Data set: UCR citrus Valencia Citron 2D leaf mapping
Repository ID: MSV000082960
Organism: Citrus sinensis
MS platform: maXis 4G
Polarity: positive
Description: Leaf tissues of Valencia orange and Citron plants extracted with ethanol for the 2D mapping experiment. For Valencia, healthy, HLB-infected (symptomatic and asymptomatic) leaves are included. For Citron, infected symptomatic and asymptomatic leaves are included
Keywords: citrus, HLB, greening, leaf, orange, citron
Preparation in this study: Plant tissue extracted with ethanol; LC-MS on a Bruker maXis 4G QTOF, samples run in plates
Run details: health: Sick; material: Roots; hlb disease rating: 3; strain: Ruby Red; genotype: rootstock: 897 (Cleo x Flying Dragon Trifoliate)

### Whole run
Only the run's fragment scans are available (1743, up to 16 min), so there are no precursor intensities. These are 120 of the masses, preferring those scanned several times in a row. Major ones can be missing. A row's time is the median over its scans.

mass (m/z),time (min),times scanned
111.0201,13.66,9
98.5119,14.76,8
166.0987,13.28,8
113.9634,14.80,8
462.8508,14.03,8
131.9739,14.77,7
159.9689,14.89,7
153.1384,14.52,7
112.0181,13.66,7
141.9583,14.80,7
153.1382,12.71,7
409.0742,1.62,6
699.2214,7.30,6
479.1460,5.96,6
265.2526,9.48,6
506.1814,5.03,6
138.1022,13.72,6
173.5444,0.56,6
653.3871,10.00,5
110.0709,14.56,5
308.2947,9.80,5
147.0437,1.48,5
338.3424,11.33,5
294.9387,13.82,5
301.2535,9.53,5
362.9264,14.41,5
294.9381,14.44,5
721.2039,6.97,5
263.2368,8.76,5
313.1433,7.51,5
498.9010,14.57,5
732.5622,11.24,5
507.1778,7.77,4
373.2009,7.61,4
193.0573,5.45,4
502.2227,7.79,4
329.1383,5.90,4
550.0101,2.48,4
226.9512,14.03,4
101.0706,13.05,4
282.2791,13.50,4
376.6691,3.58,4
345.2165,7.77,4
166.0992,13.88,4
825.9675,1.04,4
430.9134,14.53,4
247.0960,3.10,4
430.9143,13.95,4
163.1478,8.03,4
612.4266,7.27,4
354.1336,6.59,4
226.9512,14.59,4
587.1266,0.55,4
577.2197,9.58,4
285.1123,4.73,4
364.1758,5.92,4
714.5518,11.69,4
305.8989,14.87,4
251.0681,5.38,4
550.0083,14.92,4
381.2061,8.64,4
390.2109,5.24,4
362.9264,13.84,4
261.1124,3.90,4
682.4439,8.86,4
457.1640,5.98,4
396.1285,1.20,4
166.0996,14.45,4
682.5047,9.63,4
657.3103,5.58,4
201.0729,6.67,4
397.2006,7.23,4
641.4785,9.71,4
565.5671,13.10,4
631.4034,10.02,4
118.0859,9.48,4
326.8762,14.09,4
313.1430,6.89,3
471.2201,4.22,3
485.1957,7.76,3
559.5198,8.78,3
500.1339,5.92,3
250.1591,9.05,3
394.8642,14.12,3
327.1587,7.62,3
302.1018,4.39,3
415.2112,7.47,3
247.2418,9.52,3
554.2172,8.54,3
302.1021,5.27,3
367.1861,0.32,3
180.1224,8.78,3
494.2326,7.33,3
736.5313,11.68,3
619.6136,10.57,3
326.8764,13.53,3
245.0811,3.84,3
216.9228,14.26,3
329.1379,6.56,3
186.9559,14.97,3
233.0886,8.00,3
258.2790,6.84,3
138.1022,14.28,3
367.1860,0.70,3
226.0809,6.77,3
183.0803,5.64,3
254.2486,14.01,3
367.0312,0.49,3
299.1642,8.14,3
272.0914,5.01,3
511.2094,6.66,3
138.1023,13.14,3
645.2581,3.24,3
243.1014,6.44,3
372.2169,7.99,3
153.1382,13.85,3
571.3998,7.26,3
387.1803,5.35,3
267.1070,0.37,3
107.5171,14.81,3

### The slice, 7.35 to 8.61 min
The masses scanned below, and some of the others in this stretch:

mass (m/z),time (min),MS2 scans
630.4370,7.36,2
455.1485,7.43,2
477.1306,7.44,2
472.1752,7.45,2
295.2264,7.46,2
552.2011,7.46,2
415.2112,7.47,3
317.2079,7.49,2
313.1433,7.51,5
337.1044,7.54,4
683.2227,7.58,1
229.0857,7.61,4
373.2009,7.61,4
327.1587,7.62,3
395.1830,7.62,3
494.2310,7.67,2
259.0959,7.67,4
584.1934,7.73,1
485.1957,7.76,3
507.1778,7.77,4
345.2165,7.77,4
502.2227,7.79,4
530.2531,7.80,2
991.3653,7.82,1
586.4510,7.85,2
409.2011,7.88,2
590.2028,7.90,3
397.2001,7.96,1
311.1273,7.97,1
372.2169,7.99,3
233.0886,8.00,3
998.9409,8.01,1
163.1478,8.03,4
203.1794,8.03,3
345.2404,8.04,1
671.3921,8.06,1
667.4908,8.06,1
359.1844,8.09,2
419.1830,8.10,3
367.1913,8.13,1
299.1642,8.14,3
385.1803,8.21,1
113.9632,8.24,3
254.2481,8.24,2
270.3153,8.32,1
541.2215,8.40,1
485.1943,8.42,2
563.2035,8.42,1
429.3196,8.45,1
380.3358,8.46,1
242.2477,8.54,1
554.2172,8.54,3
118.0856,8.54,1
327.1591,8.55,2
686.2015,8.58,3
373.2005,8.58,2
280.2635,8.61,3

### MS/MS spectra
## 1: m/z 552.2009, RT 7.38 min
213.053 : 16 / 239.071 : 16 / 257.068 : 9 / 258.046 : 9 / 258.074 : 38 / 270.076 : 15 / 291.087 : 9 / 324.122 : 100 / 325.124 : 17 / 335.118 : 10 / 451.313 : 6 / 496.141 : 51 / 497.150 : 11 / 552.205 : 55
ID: Candidate ion formulas, none certain: C33H30NO7+, score 0.26. Losses from the precursor: C4H8 to 496.141.

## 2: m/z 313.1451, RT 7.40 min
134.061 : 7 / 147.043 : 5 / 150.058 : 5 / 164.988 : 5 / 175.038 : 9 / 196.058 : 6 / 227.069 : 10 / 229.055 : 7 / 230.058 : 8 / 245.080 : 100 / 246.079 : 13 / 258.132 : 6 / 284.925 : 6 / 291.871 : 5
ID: C19H21O4+; most likely C19H20O4 as [M+H]+. No structure assigned. A better scan would help confirm this. Confidence 0.71.
Annotated peaks:
  147.043: C9H7O2+ loss of C10H14O2
  175.038: C10H7O3+ loss of C9H14O
  227.069: C14H11O3+ loss of C5H10O
  245.080: C14H13O4+ loss of C5H8

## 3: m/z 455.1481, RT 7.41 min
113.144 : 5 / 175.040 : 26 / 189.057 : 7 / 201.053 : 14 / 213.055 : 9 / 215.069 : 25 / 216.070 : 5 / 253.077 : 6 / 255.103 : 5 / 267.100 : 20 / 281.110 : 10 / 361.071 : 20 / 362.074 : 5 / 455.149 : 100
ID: Tentative composition C28H23O6+. Another ion of the same compound would help confirm this. Confidence 0.67.
Annotated peaks:
  175.040: C10H7O3+
  201.053: C12H9O3+
  213.055: C13H9O3+
  215.069: C13H11O3+
  255.103: C16H15O3+
  267.100: C17H15O3+ loss of C11H8O3
  361.071: C21H13O6+ loss of C7H10
  455.149: C28H23O6+ (precursor)

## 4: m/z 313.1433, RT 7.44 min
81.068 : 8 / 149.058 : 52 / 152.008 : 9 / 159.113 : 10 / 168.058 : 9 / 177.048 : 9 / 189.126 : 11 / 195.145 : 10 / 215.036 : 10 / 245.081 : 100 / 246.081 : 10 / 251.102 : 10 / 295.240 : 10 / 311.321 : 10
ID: C19H21O4+; most likely C19H20O4 as [M+H]+. No structure assigned. Confidence 0.80.
Annotated peaks:
  81.068: C6H9+
  189.126: C13H17O+ loss of C6H4O3
  245.081: C14H13O4+ loss of C5H8

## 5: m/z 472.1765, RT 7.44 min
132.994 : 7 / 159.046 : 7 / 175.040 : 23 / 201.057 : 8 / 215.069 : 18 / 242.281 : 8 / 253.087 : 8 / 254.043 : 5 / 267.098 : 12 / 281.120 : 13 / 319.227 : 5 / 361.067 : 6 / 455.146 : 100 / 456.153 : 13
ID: Tentative composition C28H26NO6+. Confidence 0.69.
Annotated peaks:
  175.040: C10H7O3+
  215.069: C13H11O3+
  253.087: C16H13O3+
  254.043: C14H8NO4+
  455.146: C28H23O6+ loss of NH3

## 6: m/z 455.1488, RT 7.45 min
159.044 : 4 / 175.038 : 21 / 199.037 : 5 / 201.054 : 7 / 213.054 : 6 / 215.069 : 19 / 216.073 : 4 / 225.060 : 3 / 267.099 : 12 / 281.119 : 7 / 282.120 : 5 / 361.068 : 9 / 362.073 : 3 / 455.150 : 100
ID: Tentative composition C28H23O6+. Another ion of the same compound would help confirm this. Confidence 0.70.
Annotated peaks:
  159.044: C10H7O2+
  175.038: C10H7O3+
  199.037: C12H7O3+
  201.054: C12H9O3+
  213.054: C13H9O3+
  215.069: C13H11O3+
  267.099: C17H15O3+ loss of C11H8O3
  281.119: C18H17O3+ loss of C10H6O3
  361.068: C21H13O6+ loss of C7H10
  455.150: C28H23O6+ (precursor)

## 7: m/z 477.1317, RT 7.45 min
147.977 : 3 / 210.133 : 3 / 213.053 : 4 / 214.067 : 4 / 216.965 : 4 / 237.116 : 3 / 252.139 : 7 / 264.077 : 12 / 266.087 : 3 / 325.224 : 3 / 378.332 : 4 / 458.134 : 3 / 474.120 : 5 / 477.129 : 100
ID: Tentative composition C28H22NaO6+. Another ion of the same compound would help confirm this.

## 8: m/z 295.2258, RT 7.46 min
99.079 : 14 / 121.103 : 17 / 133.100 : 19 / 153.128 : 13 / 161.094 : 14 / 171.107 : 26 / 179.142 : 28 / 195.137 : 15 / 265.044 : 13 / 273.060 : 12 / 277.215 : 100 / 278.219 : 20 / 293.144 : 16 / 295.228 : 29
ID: Ion formula C18H31O3+; adduct and structure open. Confidence 0.99.
Annotated peaks:
  99.079: C6H11O+ loss of C12H20O2
  133.100: C10H13+ loss of C8H18O3
  153.128: C10H17O+ loss of C8H14O2
  179.142: C12H19O+ loss of C6H12O2
  195.137: C12H19O2+ loss of C6H12O
  277.215: C18H29O2+ loss of H2O
  295.228: C18H31O3+ (precursor)

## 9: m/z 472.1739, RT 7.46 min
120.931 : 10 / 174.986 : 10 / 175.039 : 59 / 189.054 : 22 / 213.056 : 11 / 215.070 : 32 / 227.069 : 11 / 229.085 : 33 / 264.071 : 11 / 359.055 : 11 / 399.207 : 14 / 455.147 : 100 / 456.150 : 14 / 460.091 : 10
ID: Tentative composition C28H26NO6+. Confidence 0.72.
Structure candidates for C28H22O6 [M+NH4]+, most likely first:
  epsilon-viniferin, Oc1ccc(C=Cc2cc(O)cc3c2C(c2cc(O)cc(O)c2)C(c2ccc(O)cc2)O3)cc1 0.25
  delta-viniferin, Oc1ccc(C2Oc3ccc(C=Cc4cc(O)cc(O)c4)cc3C2c2cc(O)cc(O)c2)cc1 0.03
  not listed 0.72
Annotated peaks:
  175.039: C10H7O3+
  189.054: C11H9O3+
  213.056: C13H9O3+
  215.070: C13H11O3+
  227.069: C14H11O3+
  229.085: C14H13O3+
  359.055: C21H11O6+ loss of C7H15N
  455.147: C28H23O6+ loss of NH3

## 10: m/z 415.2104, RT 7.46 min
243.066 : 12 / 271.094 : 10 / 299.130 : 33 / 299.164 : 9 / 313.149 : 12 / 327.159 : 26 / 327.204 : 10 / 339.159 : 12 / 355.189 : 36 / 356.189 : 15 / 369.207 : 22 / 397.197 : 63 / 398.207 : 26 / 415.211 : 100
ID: Ion formula C24H31O6+; adduct and structure open. Confidence 0.97.
Annotated peaks:
  243.066: C14H11O4+ loss of C10H20O2
  271.094: C16H15O4+ loss of C8H16O2
  299.130: C18H19O4+ loss of C6H12O2
  299.164: C19H23O3+ loss of C5H8O3
  327.159: C20H23O4+ loss of C4H8O2
  339.159: C21H23O4+ loss of C3H8O2
  355.189: C22H27O4+ loss of C2H4O2
  369.207: C23H29O4+ loss of CH2O2
  397.197: C24H29O5+ loss of H2O
  415.211: C24H31O6+ (precursor)

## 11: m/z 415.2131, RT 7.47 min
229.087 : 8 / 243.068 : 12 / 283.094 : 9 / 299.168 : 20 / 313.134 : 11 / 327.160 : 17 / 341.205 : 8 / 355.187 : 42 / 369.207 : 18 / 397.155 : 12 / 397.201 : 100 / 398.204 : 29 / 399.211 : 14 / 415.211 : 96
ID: Tentative composition C24H31O6+. Confidence 0.67.
Annotated peaks:
  229.087: C14H13O3+ loss of C10H18O3
  283.094: C17H15O4+ loss of C7H16O2
  327.160: C20H23O4+ loss of C4H8O2
  355.187: C22H27O4+ loss of C2H4O2
  369.207: C23H29O4+ loss of CH2O2
  397.201: C24H29O5+ loss of H2O
  415.211: C24H31O6+ (precursor)

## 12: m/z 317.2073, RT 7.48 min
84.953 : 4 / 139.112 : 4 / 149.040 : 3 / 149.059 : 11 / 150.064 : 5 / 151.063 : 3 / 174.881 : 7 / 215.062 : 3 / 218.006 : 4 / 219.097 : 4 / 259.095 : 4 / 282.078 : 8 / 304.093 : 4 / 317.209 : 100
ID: Ion formula C18H30NaO3+; adduct and structure open. Another ion of the same compound would help confirm this.

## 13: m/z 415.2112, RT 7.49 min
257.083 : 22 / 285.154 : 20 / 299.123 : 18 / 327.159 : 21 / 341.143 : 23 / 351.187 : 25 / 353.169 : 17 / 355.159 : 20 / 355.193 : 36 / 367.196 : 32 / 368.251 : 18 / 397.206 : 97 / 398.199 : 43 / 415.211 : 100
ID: Tentative composition C24H31O6+. A better scan would help confirm this. Some main peaks are unassigned, so the spectrum may be mixed.

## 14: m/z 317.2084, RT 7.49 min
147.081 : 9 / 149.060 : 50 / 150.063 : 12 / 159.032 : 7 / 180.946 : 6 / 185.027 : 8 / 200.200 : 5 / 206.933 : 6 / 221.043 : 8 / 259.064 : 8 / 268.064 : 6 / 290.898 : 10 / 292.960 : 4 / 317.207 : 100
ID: Ion formula C18H30NaO3+; adduct and structure open. Another ion of the same compound would help confirm this.

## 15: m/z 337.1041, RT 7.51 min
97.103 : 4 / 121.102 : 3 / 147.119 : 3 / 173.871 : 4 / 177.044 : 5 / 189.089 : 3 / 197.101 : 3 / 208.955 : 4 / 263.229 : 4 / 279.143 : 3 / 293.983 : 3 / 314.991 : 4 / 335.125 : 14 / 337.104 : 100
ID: Tentative composition C18H18NaO5+. Another ion of the same compound would help confirm this.

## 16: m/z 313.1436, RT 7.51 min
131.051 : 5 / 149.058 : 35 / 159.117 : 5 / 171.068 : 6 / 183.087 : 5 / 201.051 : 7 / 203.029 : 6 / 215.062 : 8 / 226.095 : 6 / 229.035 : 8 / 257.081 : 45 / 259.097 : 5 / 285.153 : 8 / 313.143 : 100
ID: C19H21O4+; most likely C19H20O4 as [M+H]+. No structure assigned. Confidence 0.76.
Annotated peaks:
  149.058: C9H9O2+ loss of C10H12O2
  159.117: C12H15+ loss of C7H6O4
  257.081: C15H13O4+ loss of C4H8
  259.097: C15H15O4+ loss of C4H6
  313.143: C19H21O4+ (precursor)

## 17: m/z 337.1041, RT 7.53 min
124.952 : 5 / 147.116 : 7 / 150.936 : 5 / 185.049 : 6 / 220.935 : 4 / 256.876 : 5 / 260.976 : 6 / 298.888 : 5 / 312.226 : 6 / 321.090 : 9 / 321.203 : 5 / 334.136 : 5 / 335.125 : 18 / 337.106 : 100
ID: Tentative composition C18H18NaO5+. Another ion of the same compound would help confirm this.

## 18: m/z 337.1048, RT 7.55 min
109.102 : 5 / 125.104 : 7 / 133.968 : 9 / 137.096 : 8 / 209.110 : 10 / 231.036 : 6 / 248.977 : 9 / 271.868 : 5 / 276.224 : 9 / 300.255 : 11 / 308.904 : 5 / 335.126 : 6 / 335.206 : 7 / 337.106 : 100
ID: Ion formula C18H18NaO5+; adduct and structure open. Another ion of the same compound would help confirm this.

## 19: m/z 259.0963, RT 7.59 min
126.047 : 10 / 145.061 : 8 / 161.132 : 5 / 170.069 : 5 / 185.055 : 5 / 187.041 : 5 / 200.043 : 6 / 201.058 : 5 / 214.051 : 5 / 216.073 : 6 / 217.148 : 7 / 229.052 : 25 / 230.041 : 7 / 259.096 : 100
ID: C15H15O4+; most likely C15H14O4 as [M+H]+. No structure assigned.

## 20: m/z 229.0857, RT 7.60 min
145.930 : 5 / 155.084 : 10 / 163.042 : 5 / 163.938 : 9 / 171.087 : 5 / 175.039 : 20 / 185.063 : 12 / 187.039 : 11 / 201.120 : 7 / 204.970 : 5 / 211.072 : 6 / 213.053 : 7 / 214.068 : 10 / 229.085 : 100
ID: C14H13O3+; most likely C14H12O3 as [M+H]+. No structure assigned.

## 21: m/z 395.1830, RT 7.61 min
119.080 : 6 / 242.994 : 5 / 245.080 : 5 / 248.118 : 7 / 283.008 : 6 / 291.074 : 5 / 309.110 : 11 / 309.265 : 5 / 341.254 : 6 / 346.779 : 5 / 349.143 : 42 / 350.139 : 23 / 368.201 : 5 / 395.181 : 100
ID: Tentative composition C22H28NaO5+. Another ion of the same compound would help confirm this. Confidence 0.89.
Annotated peaks:
  349.143: C20H22NaO4+ loss of C2H6O
  395.181: C22H28NaO5+ (precursor)

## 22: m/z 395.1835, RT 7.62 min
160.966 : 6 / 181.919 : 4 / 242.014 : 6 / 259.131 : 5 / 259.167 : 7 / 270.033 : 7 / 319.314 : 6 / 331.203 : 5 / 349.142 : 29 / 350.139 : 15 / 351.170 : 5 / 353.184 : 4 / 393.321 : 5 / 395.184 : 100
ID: Tentative composition C22H28NaO5+. Another ion of the same compound would help confirm this.

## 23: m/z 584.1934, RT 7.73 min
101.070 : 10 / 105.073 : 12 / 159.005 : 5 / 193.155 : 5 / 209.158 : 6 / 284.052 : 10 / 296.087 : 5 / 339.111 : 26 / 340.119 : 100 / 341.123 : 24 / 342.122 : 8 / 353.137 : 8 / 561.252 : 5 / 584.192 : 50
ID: [M+H]+ of C33H29NO9; a weak lead is Cn1c2c(OC3c4c(ccc5ccc(=O)oc45)OC(C)(C)C3O)c(O)ccc2c(=O)c2c(O)cc3c(c21)C=CC(C)(C)O3 or something close to it. A better scan would help confirm this. Confidence 0.51.
Structure candidates for C33H29NO9 [M+H]+, most likely first:
  Cn1c2c(OC3c4c(ccc5ccc(=O)oc45)OC(C)(C)C3O)c(O)ccc2c(=O)c2c(O)cc3c(c21)C=CC(C)(C)O3 0.37
  not listed 0.63
Annotated peaks:
  340.119: C19H18NO5+
  353.137: C21H21O5+
  584.192: C33H30NO9+ (precursor)

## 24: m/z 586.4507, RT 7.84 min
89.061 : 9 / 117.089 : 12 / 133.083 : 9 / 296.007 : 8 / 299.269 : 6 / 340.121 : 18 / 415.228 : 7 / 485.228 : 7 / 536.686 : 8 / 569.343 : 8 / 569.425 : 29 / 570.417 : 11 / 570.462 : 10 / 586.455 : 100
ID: Tentative composition C29H64NO10+. This spectrum alone may not be enough to confirm it.

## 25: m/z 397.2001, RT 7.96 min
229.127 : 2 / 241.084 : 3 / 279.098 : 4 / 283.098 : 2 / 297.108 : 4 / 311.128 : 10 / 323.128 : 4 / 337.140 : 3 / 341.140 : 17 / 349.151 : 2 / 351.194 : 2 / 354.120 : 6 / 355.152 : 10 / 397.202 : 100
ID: Tentative composition C24H29O5+. Confidence 0.57.
Annotated peaks:
  241.084: C15H13O3+ loss of C9H16O2
  283.098: C17H15O4+ loss of C7H14O
  311.128: C19H19O4+ loss of C5H10O
  323.128: C20H19O4+ loss of C4H10O
  337.140: C21H21O4+ loss of C3H8O
  341.140: C20H21O5+ loss of C4H8
  351.194: C23H27O3+ loss of CH2O2
  355.152: C21H23O5+ loss of C3H6
  397.202: C24H29O5+ (precursor)

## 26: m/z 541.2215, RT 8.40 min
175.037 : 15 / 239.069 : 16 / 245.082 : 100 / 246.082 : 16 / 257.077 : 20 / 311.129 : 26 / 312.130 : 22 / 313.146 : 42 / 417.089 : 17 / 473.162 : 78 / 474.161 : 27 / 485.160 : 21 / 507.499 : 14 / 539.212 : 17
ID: C33H33O7+; most likely C33H32O7 as [M+H]+. No structure assigned. A better scan would help confirm this. Confidence 0.91.
Annotated peaks:
  239.069: C15H11O3+
  245.082: C14H13O4+
  311.129: C19H19O4+
  473.162: C28H25O7+ loss of C5H8
  485.160: C29H25O7+ loss of C4H8

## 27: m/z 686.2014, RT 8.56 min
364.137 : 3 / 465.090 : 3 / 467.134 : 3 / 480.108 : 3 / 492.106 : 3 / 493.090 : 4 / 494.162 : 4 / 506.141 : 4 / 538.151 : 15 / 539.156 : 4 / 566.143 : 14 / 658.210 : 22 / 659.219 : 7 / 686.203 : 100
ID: Losses from the precursor: CO to 658.210, C6H12O6 to 506.141.

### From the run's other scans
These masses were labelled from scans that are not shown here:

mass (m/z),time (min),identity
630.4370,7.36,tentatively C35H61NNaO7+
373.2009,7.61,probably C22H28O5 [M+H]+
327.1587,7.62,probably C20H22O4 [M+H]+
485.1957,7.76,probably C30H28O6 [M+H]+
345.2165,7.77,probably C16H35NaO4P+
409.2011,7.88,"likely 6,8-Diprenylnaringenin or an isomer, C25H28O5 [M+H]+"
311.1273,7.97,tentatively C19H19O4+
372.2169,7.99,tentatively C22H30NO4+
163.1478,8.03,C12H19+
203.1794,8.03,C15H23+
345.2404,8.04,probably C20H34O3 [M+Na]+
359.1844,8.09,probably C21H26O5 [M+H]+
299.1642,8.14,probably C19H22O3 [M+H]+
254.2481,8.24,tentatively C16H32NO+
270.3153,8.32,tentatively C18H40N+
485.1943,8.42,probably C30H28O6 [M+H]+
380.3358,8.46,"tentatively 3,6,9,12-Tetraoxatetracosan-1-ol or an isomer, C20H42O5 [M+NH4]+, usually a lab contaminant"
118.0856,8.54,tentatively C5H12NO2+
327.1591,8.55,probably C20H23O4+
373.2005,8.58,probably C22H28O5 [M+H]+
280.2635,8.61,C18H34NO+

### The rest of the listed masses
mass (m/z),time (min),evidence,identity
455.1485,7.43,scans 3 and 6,tentatively C28H23O6+
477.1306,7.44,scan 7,tentatively C28H22NaO6+
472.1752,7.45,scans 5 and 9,tentatively C28H26NO6+
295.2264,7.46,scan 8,C18H31O3+
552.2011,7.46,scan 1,unassigned
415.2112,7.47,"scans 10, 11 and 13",C24H31O6+
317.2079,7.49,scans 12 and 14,probably C18H30NaO3+
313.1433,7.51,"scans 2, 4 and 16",probably C19H20O4 [M+H]+
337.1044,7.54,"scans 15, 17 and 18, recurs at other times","tentatively C18H18NaO5+ (perhaps background, or a peak's tail)"
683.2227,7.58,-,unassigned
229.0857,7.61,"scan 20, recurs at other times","probably C14H12O3 [M+H]+ (perhaps background, or a peak's tail)"
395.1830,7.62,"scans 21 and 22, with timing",probably [M+Na]+ of the molecule that gives 373.2009 (C22H28O5)
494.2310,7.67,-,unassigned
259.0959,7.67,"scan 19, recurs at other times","probably C15H14O4 [M+H]+ (perhaps background, or a peak's tail)"
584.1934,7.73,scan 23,"tentatively Cn1c2c(OC3c4c(ccc5ccc(=O)oc45)OC(C)(C)C3O)c(O)ccc2c(=O)c2c(O)cc3c(c21)C=CC(C)(C)O3 or an isomer, C33H29NO9 [M+H]+"
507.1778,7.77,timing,probably [M+Na]+ of the molecule that gives 485.1957 (C30H28O6)
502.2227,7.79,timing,probably [M+NH4]+ of the molecule that gives 485.1957 (C30H28O6)
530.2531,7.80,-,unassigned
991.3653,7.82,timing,probably [2M+Na]+ of the molecule that gives 485.1957 (C30H28O6)
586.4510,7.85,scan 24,tentatively C29H64NO10+
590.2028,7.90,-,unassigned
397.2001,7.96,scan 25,tentatively C24H29O5+
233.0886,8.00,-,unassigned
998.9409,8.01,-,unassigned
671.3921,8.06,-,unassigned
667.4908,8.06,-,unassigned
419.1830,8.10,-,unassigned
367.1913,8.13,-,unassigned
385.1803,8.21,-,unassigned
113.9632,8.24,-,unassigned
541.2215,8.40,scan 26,probably C33H32O7 [M+H]+
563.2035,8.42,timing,probably [M+Na]+ of the molecule that gives 541.2215 (C33H32O7)
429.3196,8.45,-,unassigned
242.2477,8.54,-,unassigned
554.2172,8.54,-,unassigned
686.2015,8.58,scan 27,unassigned

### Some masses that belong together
- At 7.61 min, 2 masses probably come from one molecule, C22H28O5: 373.2009 [M+H]+ and 395.1830 [M+Na]+.
- At 7.76 min, 4 masses probably come from one molecule, C30H28O6: 485.1957 [M+H]+, 507.1778 [M+Na]+, 502.2227 [M+NH4]+ and 991.3653 [2M+Na]+.
- At 8.40 min, 2 masses probably come from one molecule, C33H32O7: 541.2215 [M+H]+ and 563.2035 [M+Na]+.